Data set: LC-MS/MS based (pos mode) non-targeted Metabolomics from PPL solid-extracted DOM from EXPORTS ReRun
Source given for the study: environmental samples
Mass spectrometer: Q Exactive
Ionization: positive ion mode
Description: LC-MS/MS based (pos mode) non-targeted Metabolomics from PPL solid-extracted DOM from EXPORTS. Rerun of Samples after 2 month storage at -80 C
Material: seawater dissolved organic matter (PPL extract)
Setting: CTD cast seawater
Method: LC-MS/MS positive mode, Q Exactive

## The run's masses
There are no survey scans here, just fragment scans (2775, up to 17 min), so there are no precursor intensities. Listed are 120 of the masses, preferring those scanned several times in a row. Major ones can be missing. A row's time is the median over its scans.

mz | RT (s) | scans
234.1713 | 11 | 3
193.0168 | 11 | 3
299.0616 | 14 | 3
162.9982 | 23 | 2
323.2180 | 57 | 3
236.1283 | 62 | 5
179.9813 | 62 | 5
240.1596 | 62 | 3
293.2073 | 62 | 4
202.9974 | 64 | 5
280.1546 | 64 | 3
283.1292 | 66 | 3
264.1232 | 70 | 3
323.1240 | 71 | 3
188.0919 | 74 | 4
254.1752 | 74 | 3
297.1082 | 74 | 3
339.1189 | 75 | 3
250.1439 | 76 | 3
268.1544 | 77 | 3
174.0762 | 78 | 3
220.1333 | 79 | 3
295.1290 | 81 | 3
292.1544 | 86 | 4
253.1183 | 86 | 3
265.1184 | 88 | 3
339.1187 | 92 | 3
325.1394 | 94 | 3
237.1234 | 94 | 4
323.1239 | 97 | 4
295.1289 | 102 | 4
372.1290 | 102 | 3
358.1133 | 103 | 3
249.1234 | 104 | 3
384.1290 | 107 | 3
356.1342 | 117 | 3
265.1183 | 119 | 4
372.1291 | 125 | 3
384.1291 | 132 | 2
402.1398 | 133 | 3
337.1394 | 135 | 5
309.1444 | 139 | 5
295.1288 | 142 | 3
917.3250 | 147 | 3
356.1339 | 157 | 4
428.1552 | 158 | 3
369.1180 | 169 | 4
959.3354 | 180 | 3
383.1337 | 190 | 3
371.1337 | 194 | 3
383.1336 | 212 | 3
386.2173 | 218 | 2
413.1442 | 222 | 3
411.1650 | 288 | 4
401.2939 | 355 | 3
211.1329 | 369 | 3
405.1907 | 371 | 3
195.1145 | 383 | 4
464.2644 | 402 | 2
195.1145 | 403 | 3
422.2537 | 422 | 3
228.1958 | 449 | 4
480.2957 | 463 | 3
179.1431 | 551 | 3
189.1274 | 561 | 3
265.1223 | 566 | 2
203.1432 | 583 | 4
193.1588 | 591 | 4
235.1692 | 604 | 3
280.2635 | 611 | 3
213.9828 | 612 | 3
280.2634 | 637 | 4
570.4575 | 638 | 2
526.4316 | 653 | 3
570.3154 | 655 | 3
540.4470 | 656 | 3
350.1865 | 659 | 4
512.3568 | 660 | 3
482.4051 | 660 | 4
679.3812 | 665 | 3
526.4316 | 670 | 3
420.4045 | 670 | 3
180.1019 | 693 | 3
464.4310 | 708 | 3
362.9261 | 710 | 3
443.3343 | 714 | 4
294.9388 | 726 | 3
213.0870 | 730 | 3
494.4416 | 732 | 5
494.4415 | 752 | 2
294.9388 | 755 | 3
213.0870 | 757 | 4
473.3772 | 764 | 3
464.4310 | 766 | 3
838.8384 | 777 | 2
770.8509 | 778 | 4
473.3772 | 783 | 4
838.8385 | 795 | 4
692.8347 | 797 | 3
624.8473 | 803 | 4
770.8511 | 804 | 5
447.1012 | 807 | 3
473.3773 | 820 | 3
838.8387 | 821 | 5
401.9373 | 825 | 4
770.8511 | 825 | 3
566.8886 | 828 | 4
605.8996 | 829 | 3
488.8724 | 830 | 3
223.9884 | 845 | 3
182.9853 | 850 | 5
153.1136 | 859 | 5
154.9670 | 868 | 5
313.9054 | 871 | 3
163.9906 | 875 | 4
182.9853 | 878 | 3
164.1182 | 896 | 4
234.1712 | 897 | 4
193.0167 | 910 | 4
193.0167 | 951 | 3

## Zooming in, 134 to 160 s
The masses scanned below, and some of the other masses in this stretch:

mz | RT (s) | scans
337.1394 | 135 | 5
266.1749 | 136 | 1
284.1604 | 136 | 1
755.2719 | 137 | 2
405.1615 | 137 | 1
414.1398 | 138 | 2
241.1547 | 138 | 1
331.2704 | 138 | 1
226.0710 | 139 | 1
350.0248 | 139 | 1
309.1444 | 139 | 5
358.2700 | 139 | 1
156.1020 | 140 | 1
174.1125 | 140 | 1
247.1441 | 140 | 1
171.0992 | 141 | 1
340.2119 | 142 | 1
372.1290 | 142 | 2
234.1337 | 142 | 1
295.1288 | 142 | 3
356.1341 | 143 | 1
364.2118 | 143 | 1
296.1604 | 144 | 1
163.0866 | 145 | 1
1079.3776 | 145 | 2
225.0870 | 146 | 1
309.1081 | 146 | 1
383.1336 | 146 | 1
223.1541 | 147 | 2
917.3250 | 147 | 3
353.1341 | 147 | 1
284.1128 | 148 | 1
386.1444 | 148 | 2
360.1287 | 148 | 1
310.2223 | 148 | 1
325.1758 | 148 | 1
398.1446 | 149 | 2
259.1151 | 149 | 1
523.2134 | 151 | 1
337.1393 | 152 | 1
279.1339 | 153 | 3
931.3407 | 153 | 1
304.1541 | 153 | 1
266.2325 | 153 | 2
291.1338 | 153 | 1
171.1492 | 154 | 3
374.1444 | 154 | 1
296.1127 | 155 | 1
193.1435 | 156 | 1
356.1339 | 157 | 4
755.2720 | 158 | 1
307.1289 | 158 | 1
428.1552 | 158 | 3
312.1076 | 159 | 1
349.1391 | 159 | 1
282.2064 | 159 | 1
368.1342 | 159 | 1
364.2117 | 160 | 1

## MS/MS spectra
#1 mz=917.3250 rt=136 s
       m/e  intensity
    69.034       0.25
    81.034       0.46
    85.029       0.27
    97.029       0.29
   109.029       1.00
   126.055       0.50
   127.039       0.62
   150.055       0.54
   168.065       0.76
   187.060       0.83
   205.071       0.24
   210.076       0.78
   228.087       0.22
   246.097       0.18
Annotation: C36H57N2O25+; most likely C36H56N2O25 as [M+H]+. No structure assigned.
Peak formulas, by exact mass: 69.034: C4H5O+; 81.034: C5H5O+; 85.029: C4H5O2+; 97.029: C5H5O2+; 109.029: C6H5O2+; 126.055: C6H8NO2+; 127.039: C6H7O3+; 150.055: C8H8NO2+; 168.065: C8H10NO3+; 187.060: C8H11O5+; 205.071: C8H13O6+; 210.076: C10H12NO4+; 228.087: C10H14NO5+; 246.097: C10H16NO6+

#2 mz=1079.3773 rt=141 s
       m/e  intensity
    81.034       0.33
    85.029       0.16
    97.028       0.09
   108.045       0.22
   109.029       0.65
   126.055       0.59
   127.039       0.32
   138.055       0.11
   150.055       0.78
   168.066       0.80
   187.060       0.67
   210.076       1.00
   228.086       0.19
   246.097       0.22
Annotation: By mass alone: 168.066 C8H10NO3+, 150.055 C8H8NO2+, 127.039 C6H7O3+, 126.055 C6H8NO2+, 109.029 C6H5O2+, 108.045 C6H6NO+, 97.028 C5H5O2+, 85.029 C4H5O2+, 81.034 C5H5O+. No confident formula. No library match.

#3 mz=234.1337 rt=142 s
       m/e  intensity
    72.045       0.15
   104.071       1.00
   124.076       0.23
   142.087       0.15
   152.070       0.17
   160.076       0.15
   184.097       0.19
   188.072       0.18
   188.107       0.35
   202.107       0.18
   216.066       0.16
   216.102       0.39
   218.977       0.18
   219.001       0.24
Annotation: C10H20NO5+; most likely C10H19NO5 as [M+H]+. No structure assigned.

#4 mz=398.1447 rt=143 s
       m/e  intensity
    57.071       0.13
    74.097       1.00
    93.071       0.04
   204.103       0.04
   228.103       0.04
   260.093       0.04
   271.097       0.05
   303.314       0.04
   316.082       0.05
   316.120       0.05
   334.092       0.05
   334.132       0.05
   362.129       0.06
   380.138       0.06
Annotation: Best ion formula, uncertain: C18H24NO9+. This scan alone may not settle the call.
Peak formulas, by exact mass: 57.071: C4H9+; 74.097: C4H12N+; 271.097: C16H15O4+; 316.082: C16H14NO6+; 334.092: C16H16NO7+

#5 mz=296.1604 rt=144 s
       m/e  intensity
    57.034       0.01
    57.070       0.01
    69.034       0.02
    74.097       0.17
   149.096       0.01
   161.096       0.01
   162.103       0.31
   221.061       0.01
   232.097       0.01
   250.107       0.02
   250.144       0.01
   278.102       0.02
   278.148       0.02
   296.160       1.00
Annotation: Best ion formula, uncertain: C14H22N3O4+. Another ion of the same compound would help confirm this.
Peak formulas, by exact mass: 57.070: C4H9+; 69.034: C4H5O+; 74.097: C4H12N+; 162.103: C9H12N3+; 232.097: C13H14NO3+; 296.160: C14H22N3O4+ (precursor)

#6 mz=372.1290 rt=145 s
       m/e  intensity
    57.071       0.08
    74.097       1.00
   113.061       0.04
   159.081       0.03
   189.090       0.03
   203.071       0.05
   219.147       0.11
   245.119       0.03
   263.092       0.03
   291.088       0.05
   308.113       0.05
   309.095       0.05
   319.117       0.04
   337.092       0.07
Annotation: Ion formula C16H22NO9+; adduct and structure open. This scan alone may not settle the call.
Peak formulas, by exact mass: 57.071: C4H9+; 74.097: C4H12N+; 203.071: C12H11O3+; 291.088: C15H15O6+; 337.092: C16H17O8+

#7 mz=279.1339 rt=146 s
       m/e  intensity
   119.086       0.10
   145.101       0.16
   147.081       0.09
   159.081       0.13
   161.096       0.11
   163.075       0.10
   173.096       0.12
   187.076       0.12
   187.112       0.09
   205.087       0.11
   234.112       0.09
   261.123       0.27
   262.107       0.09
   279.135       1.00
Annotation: Best ion formula, uncertain: C14H19N2O4+. This scan alone may not settle the call.
Peak formulas, by exact mass: 119.086: C9H11+; 145.101: C11H13+; 147.081: C10H11O+; 159.081: C11H11O+; 161.096: C11H13O+; 163.075: C10H11O2+; 173.096: C12H13O+; 187.076: C12H11O2+; 187.112: C13H15O+; 205.087: C12H13O3+; 234.112: C13H16NO3+; 262.107: C14H16NO4+; 279.135: C14H19N2O4+ (precursor)

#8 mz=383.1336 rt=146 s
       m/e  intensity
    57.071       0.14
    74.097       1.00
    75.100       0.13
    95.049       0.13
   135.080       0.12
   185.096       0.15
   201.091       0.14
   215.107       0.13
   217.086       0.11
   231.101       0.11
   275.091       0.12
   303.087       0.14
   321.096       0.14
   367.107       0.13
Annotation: Best ion formula, uncertain: C18H23O9+.

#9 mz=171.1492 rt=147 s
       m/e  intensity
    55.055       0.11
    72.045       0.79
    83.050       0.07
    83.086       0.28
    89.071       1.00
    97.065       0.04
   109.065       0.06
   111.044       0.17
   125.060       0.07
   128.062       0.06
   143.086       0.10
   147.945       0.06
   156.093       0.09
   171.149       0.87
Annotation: Tentatively 3-Cyclohexyl-1,1-dimethylurea, CN(C)C(=O)NC1CCCCC1 (C9H18N2O, [M+H]+).
Peak formulas, by exact mass: 55.055: C4H7+; 72.045: C3H6NO+; 83.050: C5H7O+; 83.086: C6H11+; 89.071: C3H9N2O+; 97.065: C6H9O+; 171.149: C9H19N2O+ (precursor)
Chance of each structure for C9H18N2O [M+H]+: 3-Cyclohexyl-1,1-dimethylurea, CN(C)C(=O)NC1CCCCC1, p=51%; not listed, p=49%

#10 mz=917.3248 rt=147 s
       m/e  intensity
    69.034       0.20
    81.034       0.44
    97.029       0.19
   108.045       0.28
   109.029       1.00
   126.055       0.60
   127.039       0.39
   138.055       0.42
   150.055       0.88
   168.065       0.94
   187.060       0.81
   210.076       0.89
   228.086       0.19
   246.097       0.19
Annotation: C36H57N2O25+; most likely C36H56N2O25 as [M+H]+. No structure assigned.
Peak formulas, by exact mass: 69.034: C4H5O+; 81.034: C5H5O+; 97.029: C5H5O2+; 108.045: C6H6NO+; 109.029: C6H5O2+; 126.055: C6H8NO2+; 127.039: C6H7O3+; 138.055: C7H8NO2+; 150.055: C8H8NO2+; 168.065: C8H10NO3+; 187.060: C8H11O5+; 210.076: C10H12NO4+; 246.097: C10H16NO6+

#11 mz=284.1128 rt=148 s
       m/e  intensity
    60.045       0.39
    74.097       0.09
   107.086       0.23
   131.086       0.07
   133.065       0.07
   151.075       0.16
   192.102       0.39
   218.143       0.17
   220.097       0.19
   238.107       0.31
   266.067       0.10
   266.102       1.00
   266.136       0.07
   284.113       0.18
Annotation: C13H18NO6+; most likely C13H17NO6 as [M+H]+. No structure assigned.
Peak formulas, by exact mass: 60.045: C2H6NO+; 74.097: C4H12N+; 107.086: C8H11+; 131.086: C10H11+; 133.065: C9H9O+; 151.075: C9H11O2+; 192.102: C11H14NO2+; 220.097: C12H14NO3+; 238.107: C12H16NO4+; 284.113: C13H18NO6+ (precursor)

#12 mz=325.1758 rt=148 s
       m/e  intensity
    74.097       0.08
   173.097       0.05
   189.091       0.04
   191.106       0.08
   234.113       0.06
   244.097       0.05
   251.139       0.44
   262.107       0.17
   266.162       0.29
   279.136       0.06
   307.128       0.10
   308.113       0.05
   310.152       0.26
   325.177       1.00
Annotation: Probably not a sample metabolite as such: calcium adduct ion, CaC10H29N4O5+.

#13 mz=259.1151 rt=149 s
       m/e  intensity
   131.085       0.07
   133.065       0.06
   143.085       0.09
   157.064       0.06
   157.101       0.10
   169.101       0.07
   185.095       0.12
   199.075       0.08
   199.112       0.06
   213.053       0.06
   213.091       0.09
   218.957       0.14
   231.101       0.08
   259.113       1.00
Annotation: No confident formula. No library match.

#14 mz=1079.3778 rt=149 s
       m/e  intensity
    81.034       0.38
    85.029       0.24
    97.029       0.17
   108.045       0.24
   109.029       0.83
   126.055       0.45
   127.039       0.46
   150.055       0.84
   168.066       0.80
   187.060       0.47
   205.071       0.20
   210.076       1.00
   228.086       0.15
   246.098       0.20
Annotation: By mass alone: 168.066 C8H10NO3+, 150.055 C8H8NO2+, 127.039 C6H7O3+, 126.055 C6H8NO2+, 109.029 C6H5O2+, 108.045 C6H6NO+, 97.029 C5H5O2+, 85.029 C4H5O2+, 81.034 C5H5O+. No confident formula. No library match.

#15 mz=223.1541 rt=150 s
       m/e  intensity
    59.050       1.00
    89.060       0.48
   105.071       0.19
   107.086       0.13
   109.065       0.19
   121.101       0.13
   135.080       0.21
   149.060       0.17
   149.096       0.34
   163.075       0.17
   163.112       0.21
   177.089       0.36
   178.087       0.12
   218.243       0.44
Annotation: By mass alone: 105.071 C8H9+, 89.060 C4H9O2+. Commonly read as 89.060 (polyethylene glycol unit), though other structures fit. No confident formula. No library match.

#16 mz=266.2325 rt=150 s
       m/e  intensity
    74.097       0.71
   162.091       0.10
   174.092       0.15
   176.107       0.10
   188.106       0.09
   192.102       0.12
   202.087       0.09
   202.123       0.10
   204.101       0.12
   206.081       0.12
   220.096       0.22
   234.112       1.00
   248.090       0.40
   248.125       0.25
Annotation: Best ion formula, uncertain: C13H32NO4+. The call may need more than this one scan.

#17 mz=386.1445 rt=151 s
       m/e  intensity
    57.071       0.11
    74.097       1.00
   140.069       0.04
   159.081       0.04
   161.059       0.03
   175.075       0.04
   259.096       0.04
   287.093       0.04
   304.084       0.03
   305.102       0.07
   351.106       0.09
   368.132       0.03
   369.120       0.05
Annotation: Best ion formula, uncertain: C17H24NO9+. This scan alone may not settle the call.
Peak formulas, by exact mass: 57.071: C4H9+; 159.081: C11H11O+; 369.120: C17H21O9+

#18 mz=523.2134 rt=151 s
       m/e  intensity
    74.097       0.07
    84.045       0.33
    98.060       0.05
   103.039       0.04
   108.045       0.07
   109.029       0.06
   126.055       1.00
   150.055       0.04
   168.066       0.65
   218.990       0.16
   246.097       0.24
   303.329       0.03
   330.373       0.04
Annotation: Ion formula C21H35N2O13+; adduct and structure open. Class: Organooxygen compounds.
Peak formulas, by exact mass: 74.097: C4H12N+; 84.045: C4H6NO+; 98.060: C5H8NO+; 108.045: C6H6NO+; 109.029: C6H5O2+; 126.055: C6H8NO2+; 150.055: C8H8NO2+; 168.066: C8H10NO3+; 218.990: C5H3N2O8+; 246.097: C10H16NO6+

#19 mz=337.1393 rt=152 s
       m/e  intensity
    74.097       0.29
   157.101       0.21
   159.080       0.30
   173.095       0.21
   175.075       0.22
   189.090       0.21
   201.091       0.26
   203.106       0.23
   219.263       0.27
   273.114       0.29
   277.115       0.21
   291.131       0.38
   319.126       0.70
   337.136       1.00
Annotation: By mass alone: 74.097 C4H12N+. No confident formula. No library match.

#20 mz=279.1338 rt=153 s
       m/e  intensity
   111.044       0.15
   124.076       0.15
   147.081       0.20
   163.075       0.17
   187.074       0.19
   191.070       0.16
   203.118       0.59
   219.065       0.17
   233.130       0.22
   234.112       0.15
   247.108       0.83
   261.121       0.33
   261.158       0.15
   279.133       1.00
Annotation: Best ion formula, uncertain: C14H19N2O4+. This scan alone may not settle the call.
Peak formulas, by exact mass: 111.044: C6H7O2+; 124.076: C7H10NO+; 147.081: C10H11O+; 163.075: C10H11O2+; 191.070: C11H11O3+; 203.118: C12H15N2O+; 219.065: C12H11O4+; 247.108: C13H15N2O3+; 279.133: C14H19N2O4+ (precursor)

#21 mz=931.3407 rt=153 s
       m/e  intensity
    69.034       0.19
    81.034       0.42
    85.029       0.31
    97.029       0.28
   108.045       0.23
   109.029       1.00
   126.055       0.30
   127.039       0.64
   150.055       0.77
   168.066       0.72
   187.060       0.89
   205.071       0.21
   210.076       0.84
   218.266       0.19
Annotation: By mass alone: 168.066 C8H10NO3+, 150.055 C8H8NO2+, 127.039 C6H7O3+, 126.055 C6H8NO2+, 109.029 C6H5O2+, 108.045 C6H6NO+, 97.029 C5H5O2+, 85.029 C4H5O2+, 81.034 C5H5O+. No confident formula. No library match.

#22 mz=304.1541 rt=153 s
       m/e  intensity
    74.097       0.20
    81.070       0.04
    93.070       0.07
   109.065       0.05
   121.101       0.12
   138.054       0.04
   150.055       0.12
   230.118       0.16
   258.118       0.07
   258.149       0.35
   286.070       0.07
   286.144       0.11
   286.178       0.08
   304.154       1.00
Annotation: C17H22NO4+; most likely C17H21NO4 as [M+H]+. No structure assigned.
Peak formulas, by exact mass: 74.097: C4H12N+; 81.070: C6H9+; 93.070: C7H9+; 109.065: C7H9O+; 121.101: C9H13+; 150.055: C8H8NO2+; 230.118: C14H16NO2+; 258.149: C16H20NO2+; 286.144: C17H20NO3+; 304.154: C17H22NO4+ (precursor)

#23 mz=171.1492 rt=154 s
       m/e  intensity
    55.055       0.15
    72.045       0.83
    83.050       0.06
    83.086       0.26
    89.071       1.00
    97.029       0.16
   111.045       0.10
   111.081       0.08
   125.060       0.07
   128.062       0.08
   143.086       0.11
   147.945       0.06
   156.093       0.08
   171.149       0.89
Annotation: Tentatively 3-Cyclohexyl-1,1-dimethylurea, CN(C)C(=O)NC1CCCCC1 (C9H18N2O, [M+H]+).
Peak formulas, by exact mass: 55.055: C4H7+; 72.045: C3H6NO+; 83.050: C5H7O+; 83.086: C6H11+; 89.071: C3H9N2O+; 111.081: C7H11O+; 171.149: C9H19N2O+ (precursor)
Chance of each structure for C9H18N2O [M+H]+: 3-Cyclohexyl-1,1-dimethylurea, CN(C)C(=O)NC1CCCCC1, p=50%; not listed, p=50%

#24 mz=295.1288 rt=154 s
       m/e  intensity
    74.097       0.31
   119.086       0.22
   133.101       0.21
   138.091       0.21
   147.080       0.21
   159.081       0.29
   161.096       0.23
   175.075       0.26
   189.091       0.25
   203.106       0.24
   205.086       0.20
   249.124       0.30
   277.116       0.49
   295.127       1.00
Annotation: Mass differences fit CH2O2 to 249.124. By mass alone: 161.096 C11H13O+, 133.101 C10H13+, 119.086 C9H11+, 74.097 C4H12N+. No confident formula. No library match.

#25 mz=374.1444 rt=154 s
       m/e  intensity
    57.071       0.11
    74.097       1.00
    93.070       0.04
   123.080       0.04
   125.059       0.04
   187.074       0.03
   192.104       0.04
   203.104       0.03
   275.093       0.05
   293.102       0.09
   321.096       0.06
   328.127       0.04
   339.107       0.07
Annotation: Ion formula C16H24NO9+; adduct and structure open. Another ion of the same compound would help confirm this.
Peak formulas, by exact mass: 57.071: C4H9+; 74.097: C4H12N+; 93.070: C7H9+; 275.093: C15H15O5+; 293.102: C15H17O6+; 339.107: C16H19O8+

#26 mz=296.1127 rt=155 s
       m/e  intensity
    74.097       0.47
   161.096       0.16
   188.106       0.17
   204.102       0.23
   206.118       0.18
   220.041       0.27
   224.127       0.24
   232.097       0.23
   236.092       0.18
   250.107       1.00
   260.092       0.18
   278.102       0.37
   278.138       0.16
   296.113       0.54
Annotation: Ion formula C14H18NO6+; adduct and structure open.

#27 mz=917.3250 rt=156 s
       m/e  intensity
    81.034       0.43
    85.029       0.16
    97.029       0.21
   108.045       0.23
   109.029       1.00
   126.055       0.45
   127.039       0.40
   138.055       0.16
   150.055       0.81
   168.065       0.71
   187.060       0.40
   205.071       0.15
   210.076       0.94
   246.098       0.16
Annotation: C36H57N2O25+; most likely C36H56N2O25 as [M+H]+. No structure assigned.
Peak formulas, by exact mass: 81.034: C5H5O+; 85.029: C4H5O2+; 97.029: C5H5O2+; 108.045: C6H6NO+; 109.029: C6H5O2+; 126.055: C6H8NO2+; 127.039: C6H7O3+; 138.055: C7H8NO2+; 150.055: C8H8NO2+; 168.065: C8H10NO3+; 187.060: C8H11O5+; 205.071: C8H13O6+; 210.076: C10H12NO4+; 246.098: C10H16NO6+

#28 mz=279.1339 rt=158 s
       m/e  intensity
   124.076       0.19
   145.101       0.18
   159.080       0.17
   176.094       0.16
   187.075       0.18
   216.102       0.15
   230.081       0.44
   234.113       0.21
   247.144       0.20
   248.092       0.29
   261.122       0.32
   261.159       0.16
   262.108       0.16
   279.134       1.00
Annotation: Best ion formula, uncertain: C14H19N2O4+.
Peak formulas, by exact mass: 124.076: C7H10NO+; 145.101: C11H13+; 159.080: C11H11O+; 176.094: C10H12N2O+•; 187.075: C12H11O2+; 216.102: C13H14NO2+; 230.081: C13H12NO3+; 234.113: C13H16NO3+; 248.092: C13H14NO4+; 262.108: C14H16NO4+; 279.134: C14H19N2O4+ (precursor)

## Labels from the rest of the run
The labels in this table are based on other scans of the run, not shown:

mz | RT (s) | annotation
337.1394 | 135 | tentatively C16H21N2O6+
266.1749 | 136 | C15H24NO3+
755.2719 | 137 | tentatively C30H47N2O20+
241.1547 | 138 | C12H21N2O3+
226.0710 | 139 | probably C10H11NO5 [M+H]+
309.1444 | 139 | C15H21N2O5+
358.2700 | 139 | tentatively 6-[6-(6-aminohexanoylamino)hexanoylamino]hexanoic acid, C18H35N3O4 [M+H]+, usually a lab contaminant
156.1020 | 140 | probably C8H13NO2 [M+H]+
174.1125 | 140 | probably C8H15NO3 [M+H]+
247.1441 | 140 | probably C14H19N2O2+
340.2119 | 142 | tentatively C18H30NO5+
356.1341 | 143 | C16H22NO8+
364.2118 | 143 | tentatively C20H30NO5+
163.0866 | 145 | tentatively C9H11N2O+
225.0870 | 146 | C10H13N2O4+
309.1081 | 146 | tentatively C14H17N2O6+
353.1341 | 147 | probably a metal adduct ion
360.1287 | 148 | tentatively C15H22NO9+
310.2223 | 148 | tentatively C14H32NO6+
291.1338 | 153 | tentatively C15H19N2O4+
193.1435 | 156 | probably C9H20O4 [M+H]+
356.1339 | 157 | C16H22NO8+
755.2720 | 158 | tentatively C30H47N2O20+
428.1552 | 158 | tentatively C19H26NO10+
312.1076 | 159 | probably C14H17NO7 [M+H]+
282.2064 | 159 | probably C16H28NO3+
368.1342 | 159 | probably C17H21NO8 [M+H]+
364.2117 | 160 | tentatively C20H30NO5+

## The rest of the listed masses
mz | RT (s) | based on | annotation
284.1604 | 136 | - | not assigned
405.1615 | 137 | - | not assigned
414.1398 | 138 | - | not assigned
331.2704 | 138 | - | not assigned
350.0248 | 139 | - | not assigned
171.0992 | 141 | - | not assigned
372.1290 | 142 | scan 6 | probably C16H22NO9+
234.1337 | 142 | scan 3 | probably C10H19NO5 [M+H]+
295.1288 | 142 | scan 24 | not assigned
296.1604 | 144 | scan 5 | tentatively C14H22N3O4+
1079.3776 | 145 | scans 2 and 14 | not assigned
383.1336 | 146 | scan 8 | tentatively C18H23O9+
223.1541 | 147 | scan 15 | not assigned
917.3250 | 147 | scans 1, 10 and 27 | probably C36H56N2O25 [M+H]+
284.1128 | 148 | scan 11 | probably C13H17NO6 [M+H]+
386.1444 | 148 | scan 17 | tentatively C17H24NO9+
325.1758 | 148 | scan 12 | probably a calcium adduct ion
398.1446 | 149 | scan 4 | tentatively C18H24NO9+
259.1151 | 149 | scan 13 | not assigned
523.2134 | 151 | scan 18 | C21H35N2O13+
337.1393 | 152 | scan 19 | not assigned
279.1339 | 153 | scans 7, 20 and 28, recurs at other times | tentatively C14H19N2O4+ (perhaps background, or a peak's tail)
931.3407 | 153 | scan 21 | not assigned
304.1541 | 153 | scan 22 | probably C17H21NO4 [M+H]+
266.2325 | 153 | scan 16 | tentatively C13H32NO4+
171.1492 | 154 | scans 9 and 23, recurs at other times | tentatively 3-Cyclohexyl-1,1-dimethylurea, C9H18N2O [M+H]+ (perhaps background, or a peak's tail)
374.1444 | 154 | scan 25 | probably C16H24NO9+
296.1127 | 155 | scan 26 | probably C14H18NO6+
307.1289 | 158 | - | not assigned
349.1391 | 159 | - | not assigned